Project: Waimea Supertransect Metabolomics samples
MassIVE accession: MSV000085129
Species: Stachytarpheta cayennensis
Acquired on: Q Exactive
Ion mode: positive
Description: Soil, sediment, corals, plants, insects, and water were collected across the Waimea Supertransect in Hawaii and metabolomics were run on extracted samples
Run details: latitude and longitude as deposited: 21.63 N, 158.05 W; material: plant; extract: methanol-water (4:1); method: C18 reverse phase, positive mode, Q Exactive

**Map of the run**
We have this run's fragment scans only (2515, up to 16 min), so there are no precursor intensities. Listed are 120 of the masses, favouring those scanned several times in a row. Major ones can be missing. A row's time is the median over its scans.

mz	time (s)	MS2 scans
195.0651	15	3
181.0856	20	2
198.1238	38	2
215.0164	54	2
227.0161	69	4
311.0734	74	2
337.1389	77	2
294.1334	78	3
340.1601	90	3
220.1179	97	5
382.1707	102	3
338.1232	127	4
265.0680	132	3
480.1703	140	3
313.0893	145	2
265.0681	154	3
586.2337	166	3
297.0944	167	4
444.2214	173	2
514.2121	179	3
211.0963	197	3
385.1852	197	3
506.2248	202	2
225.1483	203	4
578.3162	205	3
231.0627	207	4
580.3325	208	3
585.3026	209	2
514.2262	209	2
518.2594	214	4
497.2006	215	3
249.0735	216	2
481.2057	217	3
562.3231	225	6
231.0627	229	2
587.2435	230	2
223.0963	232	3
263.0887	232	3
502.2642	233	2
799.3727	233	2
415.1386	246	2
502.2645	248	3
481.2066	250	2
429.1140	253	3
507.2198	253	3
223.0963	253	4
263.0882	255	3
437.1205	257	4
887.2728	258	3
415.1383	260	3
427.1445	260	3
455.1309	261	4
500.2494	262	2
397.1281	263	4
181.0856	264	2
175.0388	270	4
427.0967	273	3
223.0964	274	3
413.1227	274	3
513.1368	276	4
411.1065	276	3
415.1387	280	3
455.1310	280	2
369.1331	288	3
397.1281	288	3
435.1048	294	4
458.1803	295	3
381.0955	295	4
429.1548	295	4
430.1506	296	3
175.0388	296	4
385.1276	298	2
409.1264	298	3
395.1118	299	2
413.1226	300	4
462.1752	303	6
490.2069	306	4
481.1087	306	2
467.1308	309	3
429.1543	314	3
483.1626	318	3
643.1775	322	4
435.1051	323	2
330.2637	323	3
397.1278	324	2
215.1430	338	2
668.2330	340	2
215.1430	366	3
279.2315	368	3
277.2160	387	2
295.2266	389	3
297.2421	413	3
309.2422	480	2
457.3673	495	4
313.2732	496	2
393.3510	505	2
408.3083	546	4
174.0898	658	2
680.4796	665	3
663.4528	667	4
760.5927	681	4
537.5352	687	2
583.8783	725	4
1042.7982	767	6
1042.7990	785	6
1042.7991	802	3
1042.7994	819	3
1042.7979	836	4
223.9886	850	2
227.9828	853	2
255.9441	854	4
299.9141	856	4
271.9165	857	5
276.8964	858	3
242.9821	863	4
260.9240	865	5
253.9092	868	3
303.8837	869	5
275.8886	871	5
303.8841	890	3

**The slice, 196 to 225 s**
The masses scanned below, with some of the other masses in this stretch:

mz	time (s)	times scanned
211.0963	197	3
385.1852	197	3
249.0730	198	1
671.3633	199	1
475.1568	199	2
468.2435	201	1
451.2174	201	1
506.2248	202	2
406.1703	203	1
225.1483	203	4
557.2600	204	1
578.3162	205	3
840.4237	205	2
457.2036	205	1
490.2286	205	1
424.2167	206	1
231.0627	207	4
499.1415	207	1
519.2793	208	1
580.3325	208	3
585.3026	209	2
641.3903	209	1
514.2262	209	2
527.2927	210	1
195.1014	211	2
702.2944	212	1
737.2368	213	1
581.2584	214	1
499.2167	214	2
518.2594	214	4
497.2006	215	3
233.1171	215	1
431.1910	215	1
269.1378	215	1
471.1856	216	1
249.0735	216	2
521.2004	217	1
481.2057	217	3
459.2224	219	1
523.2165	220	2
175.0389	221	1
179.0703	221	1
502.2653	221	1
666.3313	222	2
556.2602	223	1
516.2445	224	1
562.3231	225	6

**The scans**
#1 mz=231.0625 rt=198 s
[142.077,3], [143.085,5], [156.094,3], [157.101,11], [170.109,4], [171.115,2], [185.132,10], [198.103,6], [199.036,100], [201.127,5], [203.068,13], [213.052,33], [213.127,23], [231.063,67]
Tentative composition C11H12NaO4+. (p = 0.67).
Fragment ions: 231.063 = C11H12NaO4+ (precursor); 213.052 = C11H10NaO3+; 203.068 = C10H12NaO3+; 199.036 = C10H8NaO3+

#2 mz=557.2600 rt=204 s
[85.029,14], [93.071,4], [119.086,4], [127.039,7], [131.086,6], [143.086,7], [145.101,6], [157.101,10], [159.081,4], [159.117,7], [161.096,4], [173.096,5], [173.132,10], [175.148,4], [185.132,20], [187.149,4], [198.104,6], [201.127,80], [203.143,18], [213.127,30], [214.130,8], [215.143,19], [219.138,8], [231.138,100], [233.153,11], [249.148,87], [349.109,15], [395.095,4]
Ion formula C27H41O12+; adduct and structure open. (p = 0.96).
Fragment ions: 249.148 = C15H21O3+; 233.153 = C15H21O2+; 231.138 = C15H19O2+; 219.138 = C14H19O2+; 215.143 = C15H19O+; 213.127 = C15H17O+; 203.143 = C14H19O+; 201.127 = C14H17O+; 185.132 = C14H17+; 173.132 = C13H17+; 173.096 = C12H13O+; 161.096 = C11H13O+; 159.117 = C12H15+; 159.081 = C11H11O+; 157.101 = C12H13+; 145.101 = C11H13+; 143.086 = C11H11+; 131.086 = C10H11+; 127.039 = C6H7O3+; 119.086 = C9H11+; 93.071 = C7H9+; 85.029 = C4H5O2+

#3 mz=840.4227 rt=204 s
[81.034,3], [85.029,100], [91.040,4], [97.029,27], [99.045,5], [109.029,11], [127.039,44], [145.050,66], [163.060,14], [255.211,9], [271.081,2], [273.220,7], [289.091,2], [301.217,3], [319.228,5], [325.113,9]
Tentatively CC1(C(=O)O)CCCC2(C)C3CCC4(OC5OC(CO)C(O)C(OC6OC(CO)C(O)C(O)C6O)C5OC5OC(CO)C(O)C(O)C5O)CC3(CCC12)CC4(C)O or a related isomer (C38H62O19, [M+NH4]+). (p = 0.51). Class: Prenol lipids.
Chance of each structure for C38H62O19 [M+NH4]+: CC1(C(=O)O)CCCC2(C)C3CCC4(OC5OC(CO)C(O)C(OC6OC(CO)C(O)C(O)C6O)C5OC5OC(CO)C(O)C(O)C5O)CC3(CCC12)CC4(C)O, p=0.23; CC1(C(=O)OC2OC(CO)C(O)C(O)C2O)CCCC2(C)C3CCC4(OC5OC(CO)C(O)C(O)C5OC5OC(CO)C(O)C(O)C5O)CC3(CCC12)CC4(C)O, p=0.14; something else, p=0.63
Fragment ions: 325.113 = C12H21O10+; 319.228 = C20H31O3+; 255.211 = C19H27+; 163.060 = C6H11O5+; 145.050 = C6H9O4+; 127.039 = C6H7O3+; 109.029 = C6H5O2+; 99.045 = C5H7O2+; 97.029 = C5H5O2+; 85.029 = C4H5O2+

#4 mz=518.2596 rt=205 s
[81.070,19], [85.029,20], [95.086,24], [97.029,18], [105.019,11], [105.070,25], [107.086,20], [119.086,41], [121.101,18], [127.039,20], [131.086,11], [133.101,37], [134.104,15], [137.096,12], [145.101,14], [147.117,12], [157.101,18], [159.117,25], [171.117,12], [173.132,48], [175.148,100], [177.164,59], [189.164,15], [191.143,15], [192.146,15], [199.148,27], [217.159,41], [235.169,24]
Tentative composition C24H40NO11+. (p = 0.59).
Fragment ions: 235.169 = C15H23O2+; 217.159 = C15H21O+; 199.148 = C15H19+; 191.143 = C13H19O+; 189.164 = C14H21+; 177.164 = C13H21+; 175.148 = C13H19+; 173.132 = C13H17+; 171.117 = C13H15+; 159.117 = C12H15+; 157.101 = C12H13+; 147.117 = C11H15+; 145.101 = C11H13+; 137.096 = C9H13O+; 133.101 = C10H13+; 131.086 = C10H11+; 127.039 = C6H7O3+; 121.101 = C9H13+; 119.086 = C9H11+; 107.086 = C8H11+; 105.070 = C8H9+; 105.019 = C3H5O4+; 97.029 = C5H5O2+; 95.086 = C7H11+; 85.029 = C4H5O2+; 81.070 = C6H9+

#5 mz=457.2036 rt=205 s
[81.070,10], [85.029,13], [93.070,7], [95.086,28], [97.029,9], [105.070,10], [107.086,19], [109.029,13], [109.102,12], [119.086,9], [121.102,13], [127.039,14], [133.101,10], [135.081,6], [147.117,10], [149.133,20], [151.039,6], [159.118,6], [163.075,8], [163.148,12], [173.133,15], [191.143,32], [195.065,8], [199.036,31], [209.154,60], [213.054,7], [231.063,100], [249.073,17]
Fragments with one fitting formula: 173.133 C13H17+, 163.148 C12H19+, 149.133 C11H17+, 147.117 C11H15+, 135.081 C9H11O+, 133.101 C10H13+, 127.039 C6H7O3+, 121.102 C9H13+, 119.086 C9H11+, 109.102 C8H13+, 109.029 C6H5O2+, 107.086 C8H11+, 105.070 C8H9+, 97.029 C5H5O2+, 95.086 C7H11+, 93.070 C7H9+, 85.029 C4H5O2+, 81.070 C6H9+. Tentative formulas, best first: C20H34NaO10+ 0.31.

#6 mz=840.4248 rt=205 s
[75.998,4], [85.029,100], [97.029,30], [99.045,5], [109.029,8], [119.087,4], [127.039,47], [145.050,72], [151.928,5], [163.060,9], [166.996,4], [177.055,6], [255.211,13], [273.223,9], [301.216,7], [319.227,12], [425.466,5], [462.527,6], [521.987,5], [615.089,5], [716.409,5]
Tentatively CC1(C(=O)O)CCCC2(C)C3CCC4(OC5OC(CO)C(O)C(OC6OC(CO)C(O)C(O)C6O)C5OC5OC(CO)C(O)C(O)C5O)CC3(CCC12)CC4(C)O or a related isomer (C38H62O19, [M+NH4]+). (p = 0.51). Class: Prenol lipids.
Chance of each structure for C38H62O19 [M+NH4]+: CC1(C(=O)O)CCCC2(C)C3CCC4(OC5OC(CO)C(O)C(OC6OC(CO)C(O)C(O)C6O)C5OC5OC(CO)C(O)C(O)C5O)CC3(CCC12)CC4(C)O, p=0.23; CC1(C(=O)OC2OC(CO)C(O)C(O)C2O)CCCC2(C)C3CCC4(OC5OC(CO)C(O)C(O)C5OC5OC(CO)C(O)C(O)C5O)CC3(CCC12)CC4(C)O, p=0.14; something else, p=0.63
Fragment ions: 716.409 = C32H62NO16+; 319.227 = C20H31O3+; 301.216 = C20H29O2+; 255.211 = C19H27+; 177.055 = C10H9O3+; 163.060 = C6H11O5+; 145.050 = C6H9O4+; 127.039 = C6H7O3+; 119.087 = C9H11+; 109.029 = C6H5O2+; 99.045 = C5H7O2+; 97.029 = C5H5O2+; 85.029 = C4H5O2+

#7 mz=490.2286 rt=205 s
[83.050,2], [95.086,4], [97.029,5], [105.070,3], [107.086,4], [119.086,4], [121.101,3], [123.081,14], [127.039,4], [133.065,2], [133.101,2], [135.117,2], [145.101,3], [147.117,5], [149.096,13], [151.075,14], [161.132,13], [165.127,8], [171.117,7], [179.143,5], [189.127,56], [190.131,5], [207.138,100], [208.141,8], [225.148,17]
C22H36NO11+; most likely C22H32O11 as [M+NH4]+. No structure assigned. (p = 0.97).
Fragment ions: 225.148 = C13H21O3+; 207.138 = C13H19O2+; 189.127 = C13H17O+; 179.143 = C12H19O+; 171.117 = C13H15+; 165.127 = C11H17O+; 161.132 = C12H17+; 151.075 = C9H11O2+; 149.096 = C10H13O+; 147.117 = C11H15+; 123.081 = C8H11O+; 97.029 = C5H5O2+

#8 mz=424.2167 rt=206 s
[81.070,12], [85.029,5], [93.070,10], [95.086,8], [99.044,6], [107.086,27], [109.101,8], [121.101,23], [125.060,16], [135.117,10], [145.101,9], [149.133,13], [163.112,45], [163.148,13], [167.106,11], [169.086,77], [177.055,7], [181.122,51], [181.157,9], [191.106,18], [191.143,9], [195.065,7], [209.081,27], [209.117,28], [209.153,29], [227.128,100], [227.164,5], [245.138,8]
C18H34NO10+; most likely C18H30O10 as [M+NH4]+. No structure assigned. (p = 0.96).
Fragment ions: 245.138 = C12H21O5+; 227.164 = C13H23O3+; 227.128 = C12H19O4+; 209.153 = C13H21O2+; 209.117 = C12H17O3+; 209.081 = C11H13O4+; 195.065 = C10H11O4+; 191.143 = C13H19O+; 191.106 = C12H15O2+; 181.122 = C11H17O2+; 177.055 = C10H9O3+; 169.086 = C9H13O3+; 167.106 = C10H15O2+; 163.148 = C12H19+; 163.112 = C11H15O+; 149.133 = C11H17+; 145.101 = C11H13+; 135.117 = C10H15+; 125.060 = C7H9O2+; 121.101 = C9H13+; 109.101 = C8H13+; 107.086 = C8H11+; 99.044 = C5H7O2+; 95.086 = C7H11+; 93.070 = C7H9+; 85.029 = C4H5O2+; 81.070 = C6H9+

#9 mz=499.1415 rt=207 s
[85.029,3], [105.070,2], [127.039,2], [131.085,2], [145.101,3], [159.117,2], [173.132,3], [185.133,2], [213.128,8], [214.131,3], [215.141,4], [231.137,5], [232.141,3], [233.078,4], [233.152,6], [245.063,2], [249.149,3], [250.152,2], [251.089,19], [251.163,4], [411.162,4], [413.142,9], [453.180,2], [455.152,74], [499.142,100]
C20H28NaO13+; most likely C20H28O13 as [M+Na]+. No structure assigned. (p = 0.97).
Fragment ions: 499.142 = C20H28NaO13+ (precursor); 455.152 = C19H28NaO11+; 413.142 = C17H26NaO10+; 411.162 = C18H28NaO9+; 251.089 = C11H16NaO5+; 233.152 = C13H22NaO2+; 233.078 = C11H14NaO4+; 231.137 = C15H19O2+; 215.141 = C13H20NaO+; 213.128 = C15H17O+; 173.132 = C13H17+; 145.101 = C11H13+

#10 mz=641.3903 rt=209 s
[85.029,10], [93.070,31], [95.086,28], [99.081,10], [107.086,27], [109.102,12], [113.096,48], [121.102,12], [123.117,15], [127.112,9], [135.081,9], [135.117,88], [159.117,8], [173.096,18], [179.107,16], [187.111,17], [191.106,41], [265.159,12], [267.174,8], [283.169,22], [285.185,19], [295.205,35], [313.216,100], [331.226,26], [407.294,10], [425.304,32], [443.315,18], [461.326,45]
Fragments with one fitting formula: 159.117 C12H15+, 135.117 C10H15+, 135.081 C9H11O+, 127.112 C8H15O+, 123.117 C9H15+, 121.102 C9H13+, 113.096 C7H13O+, 109.102 C8H13+, 107.086 C8H11+, 99.081 C6H11O+, 95.086 C7H11+, 93.070 C7H9+, 85.029 C4H5O2+. Tentative formulas, best first: C35H53N4O7+ 0.12.

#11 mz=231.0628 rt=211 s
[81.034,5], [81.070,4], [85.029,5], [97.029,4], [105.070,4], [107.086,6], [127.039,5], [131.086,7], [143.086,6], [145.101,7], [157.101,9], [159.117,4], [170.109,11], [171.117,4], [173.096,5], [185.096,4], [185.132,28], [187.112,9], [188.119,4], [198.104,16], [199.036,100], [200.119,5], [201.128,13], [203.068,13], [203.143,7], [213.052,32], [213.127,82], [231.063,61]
C11H12NaO4+; most likely C11H12O4 as [M+Na]+. No structure assigned.

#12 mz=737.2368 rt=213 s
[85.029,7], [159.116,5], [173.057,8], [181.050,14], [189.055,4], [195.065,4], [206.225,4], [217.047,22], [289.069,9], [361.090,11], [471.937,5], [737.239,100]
Fragments with one fitting formula: 85.029 C4H5O2+. Tentative formulas, best first: C26H46N2O20P+ 0.09.

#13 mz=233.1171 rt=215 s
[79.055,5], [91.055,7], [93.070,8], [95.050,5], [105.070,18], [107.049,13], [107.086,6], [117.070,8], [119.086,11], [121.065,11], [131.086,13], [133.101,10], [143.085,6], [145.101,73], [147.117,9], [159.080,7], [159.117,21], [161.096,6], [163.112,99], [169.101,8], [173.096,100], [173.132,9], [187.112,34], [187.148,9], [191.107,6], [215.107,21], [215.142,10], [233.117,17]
Level 3: related to the [M+H-H2O]+ ion of Psilostachyin B, C=C1C(=O)OC2C1CCC(C)=C1CCC(=O)OC12C, with -C (-12.0000 Da). That gives C14H17O3+. Treat the relationship as a lead only.
Fragment ions: 233.117 = C14H17O3+ (precursor); 215.107 = C14H15O2+; 191.107 = C12H15O2+; 187.112 = C13H15O+; 173.096 = C12H13O+; 169.101 = C13H13+; 163.112 = C11H15O+; 161.096 = C11H13O+; 159.117 = C12H15+; 159.080 = C11H11O+; 147.117 = C11H15+; 145.101 = C11H13+; 143.085 = C11H11+; 133.101 = C10H13+; 131.086 = C10H11+; 121.065 = C8H9O+; 119.086 = C9H11+; 117.070 = C9H9+; 107.086 = C8H11+; 105.070 = C8H9+; 93.070 = C7H9+; 91.055 = C7H7+; 79.055 = C6H7+

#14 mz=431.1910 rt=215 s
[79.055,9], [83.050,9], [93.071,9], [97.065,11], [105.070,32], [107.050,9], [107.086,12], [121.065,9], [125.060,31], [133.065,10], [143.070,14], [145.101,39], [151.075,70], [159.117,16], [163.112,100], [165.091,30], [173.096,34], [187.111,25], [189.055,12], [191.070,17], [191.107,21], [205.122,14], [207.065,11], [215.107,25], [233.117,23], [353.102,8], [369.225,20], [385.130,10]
C20H31O10+; most likely C20H30O10 as [M+H]+. No structure assigned. (p = 0.82).
Fragment ions: 233.117 = C14H17O3+; 215.107 = C14H15O2+; 207.065 = C11H11O4+; 205.122 = C13H17O2+; 191.107 = C12H15O2+; 191.070 = C11H11O3+; 189.055 = C11H9O3+; 187.111 = C13H15O+; 173.096 = C12H13O+; 165.091 = C10H13O2+; 163.112 = C11H15O+; 159.117 = C12H15+; 151.075 = C9H11O2+; 145.101 = C11H13+; 143.070 = C7H11O3+; 133.065 = C9H9O+; 125.060 = C7H9O2+; 121.065 = C8H9O+; 107.086 = C8H11+; 107.050 = C7H7O+; 105.070 = C8H9+; 97.065 = C6H9O+; 93.071 = C7H9+; 83.050 = C5H7O+; 79.055 = C6H7+

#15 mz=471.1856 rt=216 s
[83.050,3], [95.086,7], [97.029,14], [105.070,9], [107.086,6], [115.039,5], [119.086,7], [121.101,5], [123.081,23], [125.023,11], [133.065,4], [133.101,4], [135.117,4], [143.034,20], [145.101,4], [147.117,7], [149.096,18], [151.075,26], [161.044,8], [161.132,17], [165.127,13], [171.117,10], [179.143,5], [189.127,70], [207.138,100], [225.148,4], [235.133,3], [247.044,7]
Ion formula C22H31O11+; adduct and structure open. (p = 0.98).
Fragment ions: 247.044 = C9H11O8+; 207.138 = C13H19O2+; 189.127 = C13H17O+; 179.143 = C12H19O+; 171.117 = C13H15+; 165.127 = C11H17O+; 161.132 = C12H17+; 161.044 = C6H9O5+; 151.075 = C9H11O2+; 149.096 = C10H13O+; 147.117 = C11H15+; 143.034 = C6H7O4+; 135.117 = C10H15+; 133.101 = C10H13+; 133.065 = C9H9O+; 125.023 = C6H5O3+; 123.081 = C8H11O+; 121.101 = C9H13+; 119.086 = C9H11+; 115.039 = C5H7O3+; 107.086 = C8H11+; 105.070 = C8H9+; 97.029 = C5H5O2+; 95.086 = C7H11+

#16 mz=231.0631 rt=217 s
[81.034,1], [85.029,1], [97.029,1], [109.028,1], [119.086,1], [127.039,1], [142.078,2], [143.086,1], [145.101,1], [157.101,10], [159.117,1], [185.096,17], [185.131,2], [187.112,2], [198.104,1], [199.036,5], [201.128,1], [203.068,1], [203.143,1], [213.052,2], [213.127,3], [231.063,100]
C11H12NaO4+; most likely C11H12O4 as [M+Na]+. No structure assigned.

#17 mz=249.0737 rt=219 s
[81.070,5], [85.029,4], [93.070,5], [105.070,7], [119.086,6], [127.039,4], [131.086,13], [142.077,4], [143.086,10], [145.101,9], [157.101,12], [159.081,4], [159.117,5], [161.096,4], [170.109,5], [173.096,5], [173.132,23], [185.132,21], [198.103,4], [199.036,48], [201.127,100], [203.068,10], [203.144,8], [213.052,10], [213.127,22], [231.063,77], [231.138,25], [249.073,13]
Tentative composition C11H14NaO5+. A better scan would help confirm this. Much of the strong signal is not assigned to this ion.

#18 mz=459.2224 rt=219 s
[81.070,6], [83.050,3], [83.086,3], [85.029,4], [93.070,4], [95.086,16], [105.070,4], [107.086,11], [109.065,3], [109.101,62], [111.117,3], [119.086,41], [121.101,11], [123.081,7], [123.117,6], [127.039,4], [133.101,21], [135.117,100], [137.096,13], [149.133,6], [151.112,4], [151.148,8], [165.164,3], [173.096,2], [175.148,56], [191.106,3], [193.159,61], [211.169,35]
Tentatively CC1=CC(=O)CC(C)(C)C1CCC(C)OC1OC(COC(=O)CC(=O)O)C(O)C(O)C1O or a related isomer (C22H34O10, [M+H]+). (p = 0.69). Class: Fatty Acyls.
Fragment ions: 211.169 = C13H23O2+; 193.159 = C13H21O+; 175.148 = C13H19+; 151.148 = C11H19+; 151.112 = C10H15O+; 149.133 = C11H17+; 137.096 = C9H13O+; 135.117 = C10H15+; 133.101 = C10H13+; 123.117 = C9H15+; 123.081 = C8H11O+; 121.101 = C9H13+; 119.086 = C9H11+; 109.101 = C8H13+; 107.086 = C8H11+; 105.070 = C8H9+; 95.086 = C7H11+; 85.029 = C4H5O2+; 81.070 = C6H9+

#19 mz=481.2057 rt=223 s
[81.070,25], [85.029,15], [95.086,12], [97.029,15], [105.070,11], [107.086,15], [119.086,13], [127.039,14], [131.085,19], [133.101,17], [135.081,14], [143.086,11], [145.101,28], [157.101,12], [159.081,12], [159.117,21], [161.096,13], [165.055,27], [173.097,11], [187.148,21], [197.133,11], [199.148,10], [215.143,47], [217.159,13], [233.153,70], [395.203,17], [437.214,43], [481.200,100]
Elutes with scan 18, and together they fit one molecule, C22H34O10, as [M+H]+ there and [M+Na]+ here. From this scan alone: Neutral losses: C12H20O10 to 157.101. Fragments with one fitting formula: 159.117 C12H15+, 157.101 C12H13+, 145.101 C11H13+, 143.086 C11H11+, 135.081 C9H11O+, 133.101 C10H13+, 131.085 C10H11+, 127.039 C6H7O3+, 119.086 C9H11+, 107.086 C8H11+, 105.070 C8H9+, 97.029 C5H5O2+, 95.086 C7H11+, 85.029 C4H5O2+, 81.070 C6H9+.

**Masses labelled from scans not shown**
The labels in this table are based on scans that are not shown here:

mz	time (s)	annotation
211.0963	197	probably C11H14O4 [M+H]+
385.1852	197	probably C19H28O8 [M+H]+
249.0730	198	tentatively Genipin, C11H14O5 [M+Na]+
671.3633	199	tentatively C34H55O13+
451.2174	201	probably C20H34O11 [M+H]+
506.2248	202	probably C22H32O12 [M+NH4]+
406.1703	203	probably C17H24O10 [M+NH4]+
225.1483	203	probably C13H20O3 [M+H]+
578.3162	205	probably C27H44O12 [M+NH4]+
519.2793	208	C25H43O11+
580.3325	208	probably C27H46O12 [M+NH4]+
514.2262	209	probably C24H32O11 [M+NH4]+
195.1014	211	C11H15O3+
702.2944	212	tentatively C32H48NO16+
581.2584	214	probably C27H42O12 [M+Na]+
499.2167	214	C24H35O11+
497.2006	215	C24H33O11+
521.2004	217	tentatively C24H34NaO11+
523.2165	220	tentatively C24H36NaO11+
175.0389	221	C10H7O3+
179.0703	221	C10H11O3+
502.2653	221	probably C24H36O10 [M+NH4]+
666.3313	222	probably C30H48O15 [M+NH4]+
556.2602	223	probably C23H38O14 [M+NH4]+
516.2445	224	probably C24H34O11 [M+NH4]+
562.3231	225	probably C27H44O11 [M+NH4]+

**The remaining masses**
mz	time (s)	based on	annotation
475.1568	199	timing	probably [2M+Na]+ of the molecule that gives 249.0730 (tentatively Genipin)
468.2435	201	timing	probably [M+NH4]+ of the molecule that gives 451.2174 (C20H34O11)
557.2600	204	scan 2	C27H41O12+
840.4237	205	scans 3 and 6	tentatively CC1(C(=O)O)CCCC2(C)C3CCC4(OC5OC(CO)C(O)C(OC6OC(CO)C(O)C(O)C6O)C5OC5OC(CO)C(O)C(O)C5O)CC3(CCC12)CC4(C)O or an isomer, C38H62O19 [M+NH4]+
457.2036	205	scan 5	unlabelled
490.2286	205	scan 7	probably C22H32O11 [M+NH4]+
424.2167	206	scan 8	probably C18H30O10 [M+NH4]+
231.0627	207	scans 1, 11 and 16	probably C11H12O4 [M+Na]+
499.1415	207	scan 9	probably C20H28O13 [M+Na]+
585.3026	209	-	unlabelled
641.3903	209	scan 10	unlabelled
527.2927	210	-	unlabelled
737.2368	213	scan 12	unlabelled
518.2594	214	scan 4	tentatively C24H40NO11+
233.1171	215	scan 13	C14H17O3+
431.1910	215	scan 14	probably C20H30O10 [M+H]+
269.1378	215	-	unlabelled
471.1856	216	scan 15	C22H31O11+
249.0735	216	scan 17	tentatively C11H14NaO5+ (the spectrum may be mixed)
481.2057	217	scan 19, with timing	probably [M+Na]+ of the molecule that gives 459.2224 (C22H34O10)
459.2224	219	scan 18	tentatively CC1=CC(=O)CC(C)(C)C1CCC(C)OC1OC(COC(=O)CC(=O)O)C(O)C(O)C1O or an isomer, C22H34O10 [M+H]+

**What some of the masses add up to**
- At 198 s, 2 masses probably come from one molecule, tentatively Genipin (C11H14O5): 249.0730 [M+Na]+ and 475.1568 [2M+Na]+.
- At 201 s, 2 masses probably come from one molecule, C20H34O11: 451.2174 [M+H]+ and 468.2435 [M+NH4]+.
- At 219 s, 2 masses probably come from one molecule, tentatively CC1=CC(=O)CC(C)(C)C1CCC(C)OC1OC(COC(=O)CC(=O)O)C(O)C(O)C1O or an isomer (C22H34O10): 459.2224 [M+H]+ and 481.2057 [M+Na]+.